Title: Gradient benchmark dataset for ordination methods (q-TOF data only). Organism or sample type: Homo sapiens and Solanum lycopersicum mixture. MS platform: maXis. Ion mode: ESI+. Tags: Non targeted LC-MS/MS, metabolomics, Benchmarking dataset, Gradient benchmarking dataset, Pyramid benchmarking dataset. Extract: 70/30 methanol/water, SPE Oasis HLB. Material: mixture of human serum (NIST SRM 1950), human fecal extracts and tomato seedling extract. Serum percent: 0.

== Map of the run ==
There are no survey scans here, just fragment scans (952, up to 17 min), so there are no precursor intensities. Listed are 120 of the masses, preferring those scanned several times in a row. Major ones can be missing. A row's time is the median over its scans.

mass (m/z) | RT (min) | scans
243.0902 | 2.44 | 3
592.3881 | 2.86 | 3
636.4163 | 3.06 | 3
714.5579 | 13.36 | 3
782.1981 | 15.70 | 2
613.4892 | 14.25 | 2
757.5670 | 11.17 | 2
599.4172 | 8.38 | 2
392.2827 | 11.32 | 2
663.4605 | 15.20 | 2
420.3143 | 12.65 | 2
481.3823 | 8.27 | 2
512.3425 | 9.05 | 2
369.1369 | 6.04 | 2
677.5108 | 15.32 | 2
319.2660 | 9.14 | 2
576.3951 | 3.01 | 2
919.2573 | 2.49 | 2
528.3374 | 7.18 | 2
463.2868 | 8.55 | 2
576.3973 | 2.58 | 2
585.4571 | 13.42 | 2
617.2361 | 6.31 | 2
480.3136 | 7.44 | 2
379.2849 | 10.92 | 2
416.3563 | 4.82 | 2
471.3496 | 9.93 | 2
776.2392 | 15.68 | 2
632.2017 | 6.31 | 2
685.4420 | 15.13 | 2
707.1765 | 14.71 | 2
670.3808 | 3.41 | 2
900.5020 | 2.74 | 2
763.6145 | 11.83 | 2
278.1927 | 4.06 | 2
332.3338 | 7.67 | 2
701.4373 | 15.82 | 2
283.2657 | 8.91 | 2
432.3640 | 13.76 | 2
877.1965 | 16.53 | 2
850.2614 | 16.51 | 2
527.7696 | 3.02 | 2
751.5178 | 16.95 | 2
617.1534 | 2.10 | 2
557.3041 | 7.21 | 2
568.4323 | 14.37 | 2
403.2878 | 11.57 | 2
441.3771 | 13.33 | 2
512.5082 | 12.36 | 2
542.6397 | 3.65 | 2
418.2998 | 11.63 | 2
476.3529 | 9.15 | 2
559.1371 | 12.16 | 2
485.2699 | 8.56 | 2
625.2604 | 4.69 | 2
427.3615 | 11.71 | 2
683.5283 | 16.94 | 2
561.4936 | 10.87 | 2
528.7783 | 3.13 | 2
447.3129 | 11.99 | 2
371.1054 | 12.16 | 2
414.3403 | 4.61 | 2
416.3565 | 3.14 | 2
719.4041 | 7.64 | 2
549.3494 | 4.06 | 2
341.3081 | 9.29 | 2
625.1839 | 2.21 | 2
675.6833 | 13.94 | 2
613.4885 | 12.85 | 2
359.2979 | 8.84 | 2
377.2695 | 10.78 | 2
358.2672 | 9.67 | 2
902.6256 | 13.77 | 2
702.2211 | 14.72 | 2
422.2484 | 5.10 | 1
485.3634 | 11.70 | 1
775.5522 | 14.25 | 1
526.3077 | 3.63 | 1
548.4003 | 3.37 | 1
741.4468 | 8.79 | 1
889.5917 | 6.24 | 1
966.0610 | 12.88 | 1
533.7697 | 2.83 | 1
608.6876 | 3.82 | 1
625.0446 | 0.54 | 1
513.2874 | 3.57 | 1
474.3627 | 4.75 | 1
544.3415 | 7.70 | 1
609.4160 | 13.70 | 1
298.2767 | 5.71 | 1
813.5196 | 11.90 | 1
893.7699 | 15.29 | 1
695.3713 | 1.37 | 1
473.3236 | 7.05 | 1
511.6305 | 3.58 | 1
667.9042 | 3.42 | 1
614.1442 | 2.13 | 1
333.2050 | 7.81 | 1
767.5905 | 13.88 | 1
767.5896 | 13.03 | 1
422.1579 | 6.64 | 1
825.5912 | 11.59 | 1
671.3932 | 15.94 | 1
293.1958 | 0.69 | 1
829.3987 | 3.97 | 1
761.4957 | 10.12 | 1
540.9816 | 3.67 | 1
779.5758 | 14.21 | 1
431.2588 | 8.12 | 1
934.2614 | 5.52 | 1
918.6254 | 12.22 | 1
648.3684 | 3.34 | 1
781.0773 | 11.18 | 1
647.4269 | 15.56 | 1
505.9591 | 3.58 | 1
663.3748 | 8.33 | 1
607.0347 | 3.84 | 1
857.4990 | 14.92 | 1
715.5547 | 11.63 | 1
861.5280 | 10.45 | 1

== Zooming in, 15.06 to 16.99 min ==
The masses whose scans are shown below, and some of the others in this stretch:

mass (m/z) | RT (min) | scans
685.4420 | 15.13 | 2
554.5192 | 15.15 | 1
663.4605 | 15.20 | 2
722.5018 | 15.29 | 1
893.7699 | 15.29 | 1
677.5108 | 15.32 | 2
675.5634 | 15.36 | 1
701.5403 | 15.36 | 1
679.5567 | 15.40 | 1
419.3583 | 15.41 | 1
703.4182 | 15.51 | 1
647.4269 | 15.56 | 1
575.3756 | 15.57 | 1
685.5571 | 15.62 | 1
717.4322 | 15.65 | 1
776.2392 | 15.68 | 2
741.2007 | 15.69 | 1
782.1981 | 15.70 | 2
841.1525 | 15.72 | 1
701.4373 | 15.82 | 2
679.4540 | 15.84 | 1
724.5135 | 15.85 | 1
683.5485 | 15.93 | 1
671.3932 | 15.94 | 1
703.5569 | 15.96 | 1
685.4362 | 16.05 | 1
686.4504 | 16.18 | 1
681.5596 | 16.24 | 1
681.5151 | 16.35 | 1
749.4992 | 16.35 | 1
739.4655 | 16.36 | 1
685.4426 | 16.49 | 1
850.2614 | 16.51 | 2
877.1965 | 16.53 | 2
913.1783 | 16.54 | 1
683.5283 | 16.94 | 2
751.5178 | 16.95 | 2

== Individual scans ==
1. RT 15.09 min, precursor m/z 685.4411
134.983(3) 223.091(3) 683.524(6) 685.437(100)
Composition C42H63NaO4P+; not identified further. Another ion of the same compound would help confirm this.

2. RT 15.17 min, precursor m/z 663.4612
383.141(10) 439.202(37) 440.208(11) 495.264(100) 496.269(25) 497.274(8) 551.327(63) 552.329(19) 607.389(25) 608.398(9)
[M+H]+ of C42H63O4P, probably Tris(2,4-di-tert-butylphenyl)phosphate, CC(C)(C)c1ccc(OP(=O)(Oc2ccc(C(C)(C)C)cc2C(C)(C)C)Oc2ccc(C(C)(C)C)cc2C(C)(C)C)c(C(C)(C)C)c1. (p = 0.84). Class: Organic phosphoric acids and derivatives.
Ranked candidates for C42H63O4P [M+H]+: Tris(2,4-di-tert-butylphenyl)phosphate, CC(C)(C)c1ccc(OP(=O)(Oc2ccc(C(C)(C)C)cc2C(C)(C)C)Oc2ccc(C(C)(C)C)cc2C(C)(C)C)c(C(C)(C)C)c1, p=0.84; something else, p=0.16
Assigned peaks: m/z 607.389 C38H56O4P+ loss of C4H8; m/z 495.264 C30H40O4P+; m/z 439.202 C26H32O4P+; m/z 383.141 C22H24O4P+

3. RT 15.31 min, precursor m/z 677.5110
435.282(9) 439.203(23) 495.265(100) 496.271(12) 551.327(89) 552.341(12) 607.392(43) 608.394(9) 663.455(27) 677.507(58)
Tentative composition C37H70N2NaO7+. Another ion of the same compound would help confirm this. Much of the strong signal is not assigned to this ion.

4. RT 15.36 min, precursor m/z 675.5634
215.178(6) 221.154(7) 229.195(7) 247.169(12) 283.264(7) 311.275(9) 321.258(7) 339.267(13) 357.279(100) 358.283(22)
Ion C42H75O6+, likely [M+H]+ of C42H74O6; structure open. (p = 0.87). Class: Steroids and steroid derivatives.
Ranked candidates for C42H74O6 [M+H]+: CCCCCCC(O)CCCCCCCCCCC(=O)OC1CCC2(C)C(CCC3C2CC(O)C2(C)C(C(C)CCC(=O)O)CCC32)C1 (in silico), p=0.08; CCCCCCC(O)CCCCCCCCCCC(=O)OC1CCC2(C)C(C1)CC(O)C1C2CCC2(C)C(C(C)CCC(=O)O)CCC12 (in silico), p=0.06; something else, p=0.86
Assigned peaks: m/z 357.279 C24H37O2+; m/z 339.267 C24H35O+; m/z 321.258 C24H33+; m/z 247.169 C16H23O2+; m/z 229.195 C17H25+; m/z 221.154 C14H21O2+

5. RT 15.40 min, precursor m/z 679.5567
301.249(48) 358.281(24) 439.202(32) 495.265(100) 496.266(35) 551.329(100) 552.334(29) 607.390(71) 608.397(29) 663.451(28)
No annotation.

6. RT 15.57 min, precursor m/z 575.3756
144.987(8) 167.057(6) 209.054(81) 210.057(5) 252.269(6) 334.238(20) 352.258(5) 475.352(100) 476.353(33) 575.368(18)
Low-mass fragments fit 167.057 C6H7N4O2+. Candidate ion formulas, none certain: C33H47N6O3+ 0.11.

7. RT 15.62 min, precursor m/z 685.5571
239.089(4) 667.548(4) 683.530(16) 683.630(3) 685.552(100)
Likely inorganic or metal-containing ion. (p = 0.65)

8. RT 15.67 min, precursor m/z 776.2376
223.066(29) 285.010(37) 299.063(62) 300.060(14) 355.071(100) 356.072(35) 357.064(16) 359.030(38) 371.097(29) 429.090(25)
Likely siloxane background ion. (p = 0.95)

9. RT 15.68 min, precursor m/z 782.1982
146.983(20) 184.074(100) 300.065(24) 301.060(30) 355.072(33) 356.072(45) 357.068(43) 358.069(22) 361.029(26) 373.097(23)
Not annotated.

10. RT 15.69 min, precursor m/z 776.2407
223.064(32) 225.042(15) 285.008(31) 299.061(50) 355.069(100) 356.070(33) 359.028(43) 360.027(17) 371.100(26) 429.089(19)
Likely siloxane background ion. (p = 0.95)

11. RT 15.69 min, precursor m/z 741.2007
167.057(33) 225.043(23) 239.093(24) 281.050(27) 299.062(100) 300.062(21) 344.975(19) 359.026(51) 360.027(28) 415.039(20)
No annotation.

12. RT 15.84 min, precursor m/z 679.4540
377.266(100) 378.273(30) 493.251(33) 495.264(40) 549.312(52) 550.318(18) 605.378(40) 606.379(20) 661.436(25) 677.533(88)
Mass differences fit H2O to 661.436.

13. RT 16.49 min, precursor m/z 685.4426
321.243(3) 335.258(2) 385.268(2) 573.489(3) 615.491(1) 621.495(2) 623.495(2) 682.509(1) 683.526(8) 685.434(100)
Tentative composition C42H63NaO4P+. Another ion of the same compound would help confirm this.

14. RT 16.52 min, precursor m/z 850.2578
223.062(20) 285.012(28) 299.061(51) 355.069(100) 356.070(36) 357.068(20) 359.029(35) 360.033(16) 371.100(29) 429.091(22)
Likely siloxane background ion. (p = 0.95)

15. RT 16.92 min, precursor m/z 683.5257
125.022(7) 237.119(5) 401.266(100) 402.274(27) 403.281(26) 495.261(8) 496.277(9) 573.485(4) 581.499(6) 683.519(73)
Tentative composition C41H72NaO6+. This scan alone may not settle the call. (p = 0.65).
Assigned peaks: m/z 683.519 C41H72NaO6+ precursor; m/z 573.485 C35H66NaO4+; m/z 403.281 C23H40NaO4+; m/z 402.274 C23H39NaO4+•; m/z 401.266 C23H38NaO4+; m/z 125.022 C4H6NaO3+

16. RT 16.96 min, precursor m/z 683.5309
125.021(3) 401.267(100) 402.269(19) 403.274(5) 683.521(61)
Tentative composition C41H72NaO6+. This scan alone may not settle the call. (p = 0.55).
Assigned peaks: m/z 683.521 C41H72NaO6+ precursor; m/z 401.267 C23H38NaO4+

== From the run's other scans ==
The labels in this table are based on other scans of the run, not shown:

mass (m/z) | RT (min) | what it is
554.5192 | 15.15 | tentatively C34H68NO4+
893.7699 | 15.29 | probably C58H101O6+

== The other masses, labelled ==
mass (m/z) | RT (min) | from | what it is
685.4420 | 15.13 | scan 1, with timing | probably [M+Na]+ of the molecule that gives 663.4605 (likely Tris(2,4-di-tert-butylphenyl)phosphate), usually a lab contaminant
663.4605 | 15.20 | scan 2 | likely Tris(2,4-di-tert-butylphenyl)phosphate, C42H63O4P [M+H]+, usually a lab contaminant
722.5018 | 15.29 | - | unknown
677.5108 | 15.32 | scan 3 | tentatively C37H70N2NaO7+ (the spectrum may be mixed)
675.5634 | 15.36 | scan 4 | probably C42H74O6 [M+H]+
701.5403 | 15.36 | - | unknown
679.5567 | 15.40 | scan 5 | unknown
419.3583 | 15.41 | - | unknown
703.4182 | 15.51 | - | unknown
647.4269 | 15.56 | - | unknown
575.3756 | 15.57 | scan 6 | unknown
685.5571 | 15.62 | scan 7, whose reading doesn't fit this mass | unknown
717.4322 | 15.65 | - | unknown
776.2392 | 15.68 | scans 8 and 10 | probably a siloxane background ion
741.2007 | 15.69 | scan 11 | unknown
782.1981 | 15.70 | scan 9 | unknown
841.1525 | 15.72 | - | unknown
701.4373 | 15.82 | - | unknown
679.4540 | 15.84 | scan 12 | unknown
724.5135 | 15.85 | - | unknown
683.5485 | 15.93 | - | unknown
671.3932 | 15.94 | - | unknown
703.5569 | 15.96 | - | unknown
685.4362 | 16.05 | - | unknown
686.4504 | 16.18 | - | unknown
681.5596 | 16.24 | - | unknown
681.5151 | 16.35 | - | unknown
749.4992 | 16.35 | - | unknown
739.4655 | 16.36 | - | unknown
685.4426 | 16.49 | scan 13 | tentatively C42H63NaO4P+
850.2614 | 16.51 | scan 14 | probably a siloxane background ion
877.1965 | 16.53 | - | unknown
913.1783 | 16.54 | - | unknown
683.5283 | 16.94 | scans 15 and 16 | tentatively C41H72NaO6+
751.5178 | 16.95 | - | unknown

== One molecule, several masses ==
- At 15.20 min, 2 masses probably come from one molecule, likely Tris(2,4-di-tert-butylphenyl)phosphate (C42H63O4P), usually a lab contaminant: 663.4605 [M+H]+ and 685.4420 [M+Na]+.